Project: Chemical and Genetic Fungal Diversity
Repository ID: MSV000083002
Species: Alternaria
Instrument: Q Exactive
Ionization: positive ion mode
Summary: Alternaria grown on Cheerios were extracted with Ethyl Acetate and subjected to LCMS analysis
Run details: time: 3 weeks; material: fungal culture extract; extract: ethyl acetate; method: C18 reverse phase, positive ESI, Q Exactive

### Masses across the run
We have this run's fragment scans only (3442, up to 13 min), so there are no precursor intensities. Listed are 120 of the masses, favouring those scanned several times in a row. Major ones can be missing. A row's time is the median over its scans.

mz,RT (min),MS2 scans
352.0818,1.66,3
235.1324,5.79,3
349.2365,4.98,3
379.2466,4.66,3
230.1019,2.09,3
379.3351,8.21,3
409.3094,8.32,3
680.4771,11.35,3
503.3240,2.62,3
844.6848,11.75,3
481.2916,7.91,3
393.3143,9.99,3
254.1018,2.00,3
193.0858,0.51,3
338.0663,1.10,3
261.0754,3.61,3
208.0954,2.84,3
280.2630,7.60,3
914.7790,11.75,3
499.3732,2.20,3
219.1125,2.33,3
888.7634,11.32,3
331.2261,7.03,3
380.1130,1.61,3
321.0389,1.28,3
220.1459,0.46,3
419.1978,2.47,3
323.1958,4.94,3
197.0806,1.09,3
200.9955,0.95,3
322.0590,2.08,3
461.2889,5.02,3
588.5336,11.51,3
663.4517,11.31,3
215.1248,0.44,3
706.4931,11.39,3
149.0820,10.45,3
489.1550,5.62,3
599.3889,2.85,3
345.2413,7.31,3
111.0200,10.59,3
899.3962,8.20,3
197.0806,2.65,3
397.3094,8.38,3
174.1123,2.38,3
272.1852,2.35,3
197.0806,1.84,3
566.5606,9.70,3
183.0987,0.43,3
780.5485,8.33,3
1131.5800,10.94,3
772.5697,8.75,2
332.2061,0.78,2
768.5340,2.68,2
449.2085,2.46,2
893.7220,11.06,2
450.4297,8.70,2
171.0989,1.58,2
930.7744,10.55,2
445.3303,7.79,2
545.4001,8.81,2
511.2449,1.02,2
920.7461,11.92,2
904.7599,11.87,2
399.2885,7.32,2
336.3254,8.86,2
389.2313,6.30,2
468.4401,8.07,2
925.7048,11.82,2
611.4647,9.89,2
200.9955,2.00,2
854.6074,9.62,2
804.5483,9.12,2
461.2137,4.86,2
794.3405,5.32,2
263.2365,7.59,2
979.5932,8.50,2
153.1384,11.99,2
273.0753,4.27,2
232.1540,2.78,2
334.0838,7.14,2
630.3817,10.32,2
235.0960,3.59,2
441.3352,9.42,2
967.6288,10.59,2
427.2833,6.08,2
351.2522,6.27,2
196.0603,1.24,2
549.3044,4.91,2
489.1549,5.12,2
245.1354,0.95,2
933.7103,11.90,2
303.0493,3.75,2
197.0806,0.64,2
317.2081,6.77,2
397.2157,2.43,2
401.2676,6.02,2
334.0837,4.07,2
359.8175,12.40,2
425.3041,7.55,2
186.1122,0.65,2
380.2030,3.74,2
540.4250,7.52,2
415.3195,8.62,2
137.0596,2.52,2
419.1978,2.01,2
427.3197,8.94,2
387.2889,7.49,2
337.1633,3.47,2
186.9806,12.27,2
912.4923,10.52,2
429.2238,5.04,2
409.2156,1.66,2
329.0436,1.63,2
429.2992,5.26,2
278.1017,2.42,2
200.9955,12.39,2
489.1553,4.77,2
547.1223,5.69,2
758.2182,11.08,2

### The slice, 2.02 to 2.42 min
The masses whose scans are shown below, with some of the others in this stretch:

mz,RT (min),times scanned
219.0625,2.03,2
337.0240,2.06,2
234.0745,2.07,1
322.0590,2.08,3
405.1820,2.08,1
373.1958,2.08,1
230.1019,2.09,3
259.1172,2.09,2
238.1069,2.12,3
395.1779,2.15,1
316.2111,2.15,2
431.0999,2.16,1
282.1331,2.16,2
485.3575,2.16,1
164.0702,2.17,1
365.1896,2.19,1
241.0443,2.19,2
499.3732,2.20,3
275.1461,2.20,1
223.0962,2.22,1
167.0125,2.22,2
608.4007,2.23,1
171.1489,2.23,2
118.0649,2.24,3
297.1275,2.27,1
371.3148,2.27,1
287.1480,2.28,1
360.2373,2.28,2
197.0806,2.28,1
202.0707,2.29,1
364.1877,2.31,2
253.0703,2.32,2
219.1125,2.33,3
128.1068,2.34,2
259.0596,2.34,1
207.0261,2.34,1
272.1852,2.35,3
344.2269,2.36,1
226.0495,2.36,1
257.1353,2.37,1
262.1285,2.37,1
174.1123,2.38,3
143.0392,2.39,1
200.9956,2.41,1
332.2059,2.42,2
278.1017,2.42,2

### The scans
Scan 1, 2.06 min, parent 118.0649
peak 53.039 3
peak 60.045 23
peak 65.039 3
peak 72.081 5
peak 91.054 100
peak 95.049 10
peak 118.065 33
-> Ion formula C8H8N+; adduct and structure open.
Annotated peaks: 91.054 = C7H7+ (loss of HCN); 118.065 = precursor

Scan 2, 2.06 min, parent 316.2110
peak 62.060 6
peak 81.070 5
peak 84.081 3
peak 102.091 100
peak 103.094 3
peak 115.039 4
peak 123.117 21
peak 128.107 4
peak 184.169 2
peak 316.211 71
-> Likely formula C16H29NO5 ([M+H]+, ion C16H30NO5+). Class: Fatty Acyls.
Structure candidates for C16H29NO5 [M+H]+, most likely first: COC(=O)CCC(=O)OCCN1C(C)(C)CC(O)CC1(C)C 11%; CC1(C)CC(OC(=O)CCCC(=O)O)CC(C)(C)N1CCO (in silico) 3%; COC(=O)CCC(=O)OC1CC(C)(C)N(CCO)C(C)(C)C1 (in silico) 3%; none of these 83%
Annotated peaks: 62.060 = C2H8NO+; 81.070 = C6H9+; 102.091 = C5H12NO+; 115.039 = C5H7O3+; 123.117 = C9H15+; 316.211 = precursor

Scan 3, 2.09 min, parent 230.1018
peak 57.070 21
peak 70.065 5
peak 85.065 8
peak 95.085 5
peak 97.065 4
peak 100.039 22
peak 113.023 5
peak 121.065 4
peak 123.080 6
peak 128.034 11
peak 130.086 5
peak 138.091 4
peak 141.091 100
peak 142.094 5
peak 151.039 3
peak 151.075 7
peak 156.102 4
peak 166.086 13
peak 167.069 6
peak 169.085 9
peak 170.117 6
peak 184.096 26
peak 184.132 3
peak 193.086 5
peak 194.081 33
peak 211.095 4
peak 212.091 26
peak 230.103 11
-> Likely formula C10H15NO5 ([M+H]+, ion C10H16NO5+).
Annotated peaks: 57.070 = C4H9+; 70.065 = C4H8N+; 85.065 = C5H9O+; 95.085 = C7H11+; 100.039 = C4H6NO2+; 113.023 = C5H5O3+; 123.080 = C8H11O+; 128.034 = C5H6NO3+; 130.086 = C6H12NO2+; 141.091 = C8H13O2+ (loss of C2H3NO3); 151.075 = C9H11O2+ (loss of CH5NO3); 166.086 = C9H12NO2+ (loss of CH2O2 + H2O); 167.069 = C9H11O3+ (loss of CH5NO2); 169.085 = C9H13O3+ (loss of CH3NO2); 184.096 = C9H14NO3+ (loss of CH2O2); 194.081 = C10H12NO3+ (loss of 2 H2O); 212.091 = C10H14NO4+ (loss of H2O); 230.103 = precursor

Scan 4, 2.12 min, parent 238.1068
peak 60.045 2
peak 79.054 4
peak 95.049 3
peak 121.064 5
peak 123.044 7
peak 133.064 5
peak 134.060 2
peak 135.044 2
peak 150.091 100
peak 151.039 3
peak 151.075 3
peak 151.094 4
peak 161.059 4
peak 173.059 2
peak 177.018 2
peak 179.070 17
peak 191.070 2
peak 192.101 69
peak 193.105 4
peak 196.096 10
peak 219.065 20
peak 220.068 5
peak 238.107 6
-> Likely formula C12H15NO4 ([M+H]+, ion C12H16NO4+). Class: Carboxylic acids and derivatives.
Annotated peaks: 121.064 = C8H9O+; 123.044 = C7H7O2+; 133.064 = C9H9O+; 150.091 = C9H12NO+ (loss of C3H4O3); 179.070 = C10H11O3+ (loss of C2H5NO); 192.101 = C11H14NO2+ (loss of CH2O2); 196.096 = C10H14NO3+ (loss of C2H2O); 238.107 = precursor

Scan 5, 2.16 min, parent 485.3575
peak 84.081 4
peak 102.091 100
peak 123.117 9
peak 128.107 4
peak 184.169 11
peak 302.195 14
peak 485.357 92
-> Likely CC1(C)CC(OC(=O)CCC(=O)OC2CC(C)(C)N(CCO)C(C)(C)C2)CC(C)(C)N1CCO (C26H48N2O6, [M+H]+). Class: Piperidines.
Structure candidates for C26H48N2O6 [M+H]+, most likely first: CC1(C)CC(OC(=O)CCC(=O)OC2CC(C)(C)N(CCO)C(C)(C)C2)CC(C)(C)N1CCO 72%; CCON1C(C)(C)CC(OC(=O)CCC(=O)OC2CC(C)(C)N(OCC)C(C)(C)C2)CC1(C)C 4%; none of these 24%
Annotated peaks: 102.091 = C5H12NO+; 123.117 = C9H15+; 184.169 = C11H22NO+ (*C1CC(C)(C)N(CCO)C(C)(C)C1); 302.195 = C15H28NO5+ (*OC(=O)CCC(=O)OC1CC(C)(C)N(CCO)C(C)(C)C1); 485.357 = precursor

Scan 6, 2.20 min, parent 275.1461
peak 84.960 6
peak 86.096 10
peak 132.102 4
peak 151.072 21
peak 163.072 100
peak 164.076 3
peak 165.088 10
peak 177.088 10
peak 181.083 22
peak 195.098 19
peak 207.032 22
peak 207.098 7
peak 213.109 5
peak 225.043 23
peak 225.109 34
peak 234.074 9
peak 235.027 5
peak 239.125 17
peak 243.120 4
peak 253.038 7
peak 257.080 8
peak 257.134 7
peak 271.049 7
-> Best ion formula, uncertain: C9H19N6O4+.
Structure candidates for C9H18N6O4 [M+H]+, most likely first: COCN(CO)c1nc(N)nc(N(CO)COC)n1 (in silico) 9%; COCN(COC)c1nc(N)nc(N(CO)CO)n1 7%; COCNc1nc(NCOC)nc(N(CO)CO)n1 4%; none of these 80%
Annotated peaks: 86.096 = C5H12N+; 163.072 = C6H7N6+; 165.088 = C6H9N6+; 177.088 = C7H9N6+; 181.083 = C6H9N6O+; 195.098 = C7H11N6O+; 207.098 = C8H11N6O+; 213.109 = C7H13N6O2+ (loss of C2H6O2); 225.109 = C8H13N6O2+; 239.125 = C9H15N6O2+ (loss of 2 H2O); 243.120 = C8H15N6O3+ (loss of CH4O)

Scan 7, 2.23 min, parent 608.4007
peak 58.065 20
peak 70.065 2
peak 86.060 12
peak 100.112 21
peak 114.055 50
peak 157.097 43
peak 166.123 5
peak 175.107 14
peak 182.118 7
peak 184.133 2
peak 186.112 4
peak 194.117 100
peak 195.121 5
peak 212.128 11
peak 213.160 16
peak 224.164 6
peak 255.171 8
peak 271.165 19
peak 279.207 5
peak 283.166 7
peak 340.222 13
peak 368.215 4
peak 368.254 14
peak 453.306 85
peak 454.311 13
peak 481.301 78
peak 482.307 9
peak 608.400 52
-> Likely formula C31H53N5O7 ([M+H]+, ion C31H54N5O7+). Class: Peptidomimetics.
Structure candidates for C31H53N5O7 [M+H]+, most likely first: CCC(C)C1NC(=O)C2CCCN2C(=O)C(C(C)CC)OC(=O)CCNC(=O)C(C)N(C)C(=O)C(C(C)CC)N(C)C1=O 7%; CCC(C)C1N=C(O)C2CCCN2C(=O)C(CC(C)C)OC(=O)CCN=C(O)C(C)N(C)C(=O)C(C(C)CC)N(C)C1=O 6%; none of these 87%
Annotated peaks: 58.065 = C3H8N+; 86.060 = C4H8NO+; 100.112 = C6H14N+; 114.055 = C5H8NO2+; 157.097 = C7H13N2O2+; 166.123 = C10H16NO+; 175.107 = C7H15N2O3+; 182.118 = C10H16NO2+; 186.112 = C9H16NO3+; 194.117 = C11H16NO2+; 212.128 = C11H18NO3+; 213.160 = C11H21N2O2+; 224.164 = C13H22NO2+; 255.171 = C13H23N2O3+; 271.165 = C13H23N2O4+; 279.207 = C16H27N2O2+; 283.166 = C14H23N2O4+; 340.222 = C17H30N3O4+; 368.254 = C19H34N3O4+; 453.306 = C23H41N4O5+; 481.301 = C24H41N4O6+; 608.400 = precursor

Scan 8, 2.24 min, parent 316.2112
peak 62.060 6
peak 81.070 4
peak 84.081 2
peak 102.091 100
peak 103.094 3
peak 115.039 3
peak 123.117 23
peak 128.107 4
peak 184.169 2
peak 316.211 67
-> Likely formula C16H29NO5 ([M+H]+, ion C16H30NO5+).
Structure candidates for C16H29NO5 [M+H]+, most likely first: COC(=O)CCC(=O)OCCN1C(C)(C)CC(O)CC1(C)C 11%; CC1(C)CC(OC(=O)CCCC(=O)O)CC(C)(C)N1CCO (in silico) 3%; COC(=O)CCC(=O)OC1CC(C)(C)N(CCO)C(C)(C)C1 (in silico) 3%; none of these 83%
Annotated peaks: 62.060 = C2H8NO+; 81.070 = C6H9+; 102.091 = C5H12NO+; 123.117 = C9H15+; 316.211 = precursor

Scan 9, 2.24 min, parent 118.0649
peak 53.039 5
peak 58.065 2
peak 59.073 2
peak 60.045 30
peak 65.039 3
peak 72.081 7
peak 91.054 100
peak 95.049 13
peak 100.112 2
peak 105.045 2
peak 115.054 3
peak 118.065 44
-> Ion formula C8H8N+; adduct and structure open.
Annotated peaks: 53.039 = C4H5+ (loss of C4H3N); 91.054 = C7H7+ (loss of HCN); 118.065 = precursor

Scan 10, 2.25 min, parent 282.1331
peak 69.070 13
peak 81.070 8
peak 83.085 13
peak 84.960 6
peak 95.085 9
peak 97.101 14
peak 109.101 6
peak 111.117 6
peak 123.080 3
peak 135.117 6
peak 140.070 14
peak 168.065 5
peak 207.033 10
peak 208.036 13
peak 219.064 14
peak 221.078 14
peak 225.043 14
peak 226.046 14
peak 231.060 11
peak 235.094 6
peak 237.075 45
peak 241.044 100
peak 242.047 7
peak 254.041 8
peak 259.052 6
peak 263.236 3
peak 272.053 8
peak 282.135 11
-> Ion formula C14H20NO5+; adduct and structure open. A better scan would help confirm this.

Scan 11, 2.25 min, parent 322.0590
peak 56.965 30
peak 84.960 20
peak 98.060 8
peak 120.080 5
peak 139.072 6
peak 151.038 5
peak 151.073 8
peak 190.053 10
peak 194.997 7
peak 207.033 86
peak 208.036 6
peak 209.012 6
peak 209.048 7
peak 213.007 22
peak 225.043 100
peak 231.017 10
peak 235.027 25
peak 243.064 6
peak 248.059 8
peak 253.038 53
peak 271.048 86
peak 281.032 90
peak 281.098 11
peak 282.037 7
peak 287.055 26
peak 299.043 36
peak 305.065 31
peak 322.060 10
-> Reads as siloxane background ion.

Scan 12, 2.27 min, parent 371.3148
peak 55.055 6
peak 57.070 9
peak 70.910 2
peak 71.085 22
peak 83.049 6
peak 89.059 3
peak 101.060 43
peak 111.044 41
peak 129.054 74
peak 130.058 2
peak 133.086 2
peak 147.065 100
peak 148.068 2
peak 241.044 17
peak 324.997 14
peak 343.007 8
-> C22H42O4, [M+H]+: Di(2-ethylhexyl) adipate or an isomer (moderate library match). C(C)CCC(CC)COC(=O)CCCCC(=O)OCC(CC)CCCC. Belongs to Lipids and lipid-like molecules / Fatty Acyls.
Annotated peaks: 55.055 = C4H7+; 57.070 = C4H9+; 71.085 = C5H11+; 101.060 = C5H9O2+; 111.044 = C6H7O2+; 129.054 = C6H9O3+; 147.065 = C6H11O4+

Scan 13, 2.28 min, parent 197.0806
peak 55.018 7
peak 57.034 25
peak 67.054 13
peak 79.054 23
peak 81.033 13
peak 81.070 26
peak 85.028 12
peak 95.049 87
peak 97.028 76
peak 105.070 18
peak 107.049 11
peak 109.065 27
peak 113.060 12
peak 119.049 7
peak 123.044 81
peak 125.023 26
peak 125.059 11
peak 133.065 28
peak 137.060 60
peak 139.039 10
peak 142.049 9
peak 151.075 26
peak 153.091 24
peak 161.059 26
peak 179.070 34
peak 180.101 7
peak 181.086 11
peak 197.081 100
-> Ion formula C10H13O4+; adduct and structure open.
Annotated peaks: 55.018 = C3H3O+; 57.034 = C3H5O+; 67.054 = C5H7+; 79.054 = C6H7+; 81.033 = C5H5O+; 81.070 = C6H9+; 85.028 = C4H5O2+; 95.049 = C6H7O+; 97.028 = C5H5O2+; 105.070 = C8H9+ (loss of C2H4O4); 107.049 = C7H7O+ (loss of C3H6O3); 109.065 = C7H9O+ (loss of C3H4O3); 113.060 = C6H9O2+ (loss of C4H4O2); 119.049 = C8H7O+ (loss of C2H6O3); 123.044 = C7H7O2+ (loss of C3H6O2); 125.023 = C6H5O3+ (loss of C4H8O); 125.059 = C7H9O2+ (loss of C3H4O2); 133.065 = C9H9O+ (loss of CH2O2 + H2O); 137.060 = C8H9O2+ (loss of C2H4O2); 139.039 = C7H7O3+ (loss of C3H6O); 151.075 = C9H11O2+ (loss of CH2O2); 153.091 = C9H13O2+ (loss of CO2); 161.059 = C10H9O2+ (loss of 2 H2O); 179.070 = C10H11O3+ (loss of H2O); 197.081 = precursor

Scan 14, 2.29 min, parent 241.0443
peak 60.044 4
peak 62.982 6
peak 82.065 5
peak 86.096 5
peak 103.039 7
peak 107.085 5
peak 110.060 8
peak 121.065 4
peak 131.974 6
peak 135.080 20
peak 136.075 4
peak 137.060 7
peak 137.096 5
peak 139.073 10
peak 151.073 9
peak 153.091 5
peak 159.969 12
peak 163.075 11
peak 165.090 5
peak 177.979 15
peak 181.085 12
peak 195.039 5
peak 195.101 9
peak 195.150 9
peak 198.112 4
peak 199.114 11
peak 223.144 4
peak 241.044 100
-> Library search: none. No confident formula. Mass differences fit CH2O2 to 195.039. Small ions: 110.060 C6H8NO+, 103.039 C4H7O3+, 82.065 C5H8N+, 60.044 C2H6NO+.

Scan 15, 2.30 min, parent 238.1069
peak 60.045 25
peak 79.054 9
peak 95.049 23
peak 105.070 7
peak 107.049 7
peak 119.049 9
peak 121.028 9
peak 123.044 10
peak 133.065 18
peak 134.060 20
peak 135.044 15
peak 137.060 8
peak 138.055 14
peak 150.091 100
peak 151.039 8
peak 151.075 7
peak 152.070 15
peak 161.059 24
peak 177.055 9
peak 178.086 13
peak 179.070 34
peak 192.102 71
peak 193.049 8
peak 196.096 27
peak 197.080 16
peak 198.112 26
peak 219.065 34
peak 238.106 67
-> Likely formula C12H15NO4 ([M+H]+, ion C12H16NO4+).
Annotated peaks: 60.045 = C2H6NO+; 79.054 = C6H7+; 95.049 = C6H7O+; 105.070 = C8H9+; 107.049 = C7H7O+; 119.049 = C8H7O+; 121.028 = C7H5O2+; 123.044 = C7H7O2+; 133.065 = C9H9O+; 134.060 = C8H8NO+; 135.044 = C8H7O2+; 137.060 = C8H9O2+; 138.055 = C7H8NO2+; 150.091 = C9H12NO+ (loss of C3H4O3); 151.039 = C8H7O3+ (loss of C4H9NO); 151.075 = C9H11O2+ (loss of C3H5NO2); 152.070 = C8H10NO2+ (loss of C4H6O2); 161.059 = C10H9O2+ (loss of C2H7NO2); 177.055 = C10H9O3+ (loss of C2H7NO); 178.086 = C10H12NO2+ (loss of C2H4O2); 179.070 = C10H11O3+ (loss of C2H5NO); 192.102 = C11H14NO2+ (loss of CH2O2); 193.049 = C10H9O4+ (loss of C2H7N); 196.096 = C10H14NO3+ (loss of C2H2O); 197.080 = C10H13O4+ (loss of C2H3N); 238.106 = precursor

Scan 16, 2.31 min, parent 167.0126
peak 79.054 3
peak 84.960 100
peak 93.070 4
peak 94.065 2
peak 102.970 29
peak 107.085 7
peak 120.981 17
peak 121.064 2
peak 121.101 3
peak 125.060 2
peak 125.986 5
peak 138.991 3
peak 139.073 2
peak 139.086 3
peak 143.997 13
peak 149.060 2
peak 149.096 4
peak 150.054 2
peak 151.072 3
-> Reads as inorganic or metal-containing ion.

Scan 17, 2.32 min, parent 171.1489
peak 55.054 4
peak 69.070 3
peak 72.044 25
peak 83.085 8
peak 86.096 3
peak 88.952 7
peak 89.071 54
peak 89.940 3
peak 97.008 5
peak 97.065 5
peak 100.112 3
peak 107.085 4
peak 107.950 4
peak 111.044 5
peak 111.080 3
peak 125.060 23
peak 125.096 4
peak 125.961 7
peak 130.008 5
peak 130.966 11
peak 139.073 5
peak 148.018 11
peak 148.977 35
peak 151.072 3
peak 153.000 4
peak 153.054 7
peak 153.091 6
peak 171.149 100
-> Likely formula C9H18N2O ([M+H]+, ion C9H19N2O+).

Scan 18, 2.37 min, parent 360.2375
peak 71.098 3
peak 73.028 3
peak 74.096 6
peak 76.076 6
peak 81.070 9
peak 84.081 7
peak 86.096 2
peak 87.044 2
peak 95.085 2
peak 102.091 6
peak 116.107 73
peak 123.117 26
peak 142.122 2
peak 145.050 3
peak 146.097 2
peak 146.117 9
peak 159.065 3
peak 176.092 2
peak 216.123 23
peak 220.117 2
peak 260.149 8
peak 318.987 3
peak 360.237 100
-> Likely formula C18H33NO6 ([M+H]+, ion C18H34NO6+).
Annotated peaks: 73.028 = C3H5O2+; 74.096 = C4H12N+; 76.076 = C3H10NO+; 81.070 = C6H9+; 84.081 = C5H10N+; 102.091 = C5H12NO+; 116.107 = C6H14NO+; 123.117 = C9H15+; 146.117 = C7H16NO2+; 216.123 = C10H18NO4+; 260.149 = C12H22NO5+; 360.237 = precursor

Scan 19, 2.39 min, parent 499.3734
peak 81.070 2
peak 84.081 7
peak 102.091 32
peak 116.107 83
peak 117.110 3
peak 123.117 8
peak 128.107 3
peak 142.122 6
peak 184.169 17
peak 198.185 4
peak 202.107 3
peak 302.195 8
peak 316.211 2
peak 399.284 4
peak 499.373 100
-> Likely formula C27H50N2O6 ([M+H]+, ion C27H51N2O6+).
Annotated peaks: 84.081 = C5H10N+; 102.091 = C5H12NO+; 116.107 = C6H14NO+; 123.117 = C9H15+; 142.122 = C8H16NO+; 184.169 = C11H22NO+; 198.185 = C12H24NO+; 302.195 = C15H28NO5+; 399.284 = C21H39N2O5+; 499.373 = precursor

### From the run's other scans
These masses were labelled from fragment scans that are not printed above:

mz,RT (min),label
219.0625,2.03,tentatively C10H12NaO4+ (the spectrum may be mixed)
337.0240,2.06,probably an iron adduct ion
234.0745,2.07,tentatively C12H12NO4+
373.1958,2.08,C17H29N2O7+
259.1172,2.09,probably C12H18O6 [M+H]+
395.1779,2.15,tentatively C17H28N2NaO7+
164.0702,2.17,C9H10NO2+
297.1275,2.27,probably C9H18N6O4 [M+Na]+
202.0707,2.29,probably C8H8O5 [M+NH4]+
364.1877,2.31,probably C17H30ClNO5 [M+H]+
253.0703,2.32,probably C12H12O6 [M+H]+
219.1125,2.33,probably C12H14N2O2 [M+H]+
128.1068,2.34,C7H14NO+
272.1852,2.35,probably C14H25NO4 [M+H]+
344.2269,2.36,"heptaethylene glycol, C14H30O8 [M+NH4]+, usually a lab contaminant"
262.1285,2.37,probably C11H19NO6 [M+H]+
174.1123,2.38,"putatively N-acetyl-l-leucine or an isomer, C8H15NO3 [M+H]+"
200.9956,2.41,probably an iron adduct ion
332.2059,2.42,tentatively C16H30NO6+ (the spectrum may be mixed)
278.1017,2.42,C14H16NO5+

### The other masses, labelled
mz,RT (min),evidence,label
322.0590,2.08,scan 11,probably a siloxane background ion
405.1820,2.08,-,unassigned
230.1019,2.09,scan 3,probably C10H15NO5 [M+H]+
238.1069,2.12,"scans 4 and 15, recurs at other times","probably C12H15NO4 [M+H]+ (perhaps background, or a peak's tail)"
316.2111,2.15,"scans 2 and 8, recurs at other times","probably C16H29NO5 [M+H]+ (perhaps background, or a peak's tail)"
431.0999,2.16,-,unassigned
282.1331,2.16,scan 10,probably C14H20NO5+
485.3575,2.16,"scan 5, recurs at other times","likely CC1(C)CC(OC(=O)CCC(=O)OC2CC(C)(C)N(CCO)C(C)(C)C2)CC(C)(C)N1CCO, C26H48N2O6 [M+H]+, usually a lab contaminant (perhaps background, or a peak's tail)"
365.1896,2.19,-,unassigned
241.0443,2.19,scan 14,unassigned
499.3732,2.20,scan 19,probably C27H50N2O6 [M+H]+
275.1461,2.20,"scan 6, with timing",probably [M+H]+ of the molecule that gives 297.1275 (C9H18N6O4)
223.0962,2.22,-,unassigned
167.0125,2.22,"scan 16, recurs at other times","probably an inorganic or metal-containing ion (perhaps background, or a peak's tail)"
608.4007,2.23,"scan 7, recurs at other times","probably C31H53N5O7 [M+H]+ (perhaps background, or a peak's tail)"
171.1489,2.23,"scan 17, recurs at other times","probably C9H18N2O [M+H]+ (perhaps background, or a peak's tail)"
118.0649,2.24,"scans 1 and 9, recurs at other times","C8H8N+ (perhaps background, or a peak's tail)"
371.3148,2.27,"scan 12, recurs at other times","tentatively Di(2-ethylhexyl) adipate or an isomer, C22H42O4 [M+H]+, usually a lab contaminant (perhaps background, or a peak's tail)"
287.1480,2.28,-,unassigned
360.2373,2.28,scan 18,probably C18H33NO6 [M+H]+
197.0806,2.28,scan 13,C10H13O4+
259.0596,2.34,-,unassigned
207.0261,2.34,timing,probably [M+Na]+ of the molecule that gives 202.0707 (C8H8O5)
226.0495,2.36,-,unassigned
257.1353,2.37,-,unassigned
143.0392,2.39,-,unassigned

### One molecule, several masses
- At 2.27 min, 2 masses probably come from one molecule, C9H18N6O4: 297.1275 [M+Na]+ and 275.1461 [M+H]+.
- At 2.29 min, 2 masses probably come from one molecule, C8H8O5: 202.0707 [M+NH4]+ and 207.0261 [M+Na]+.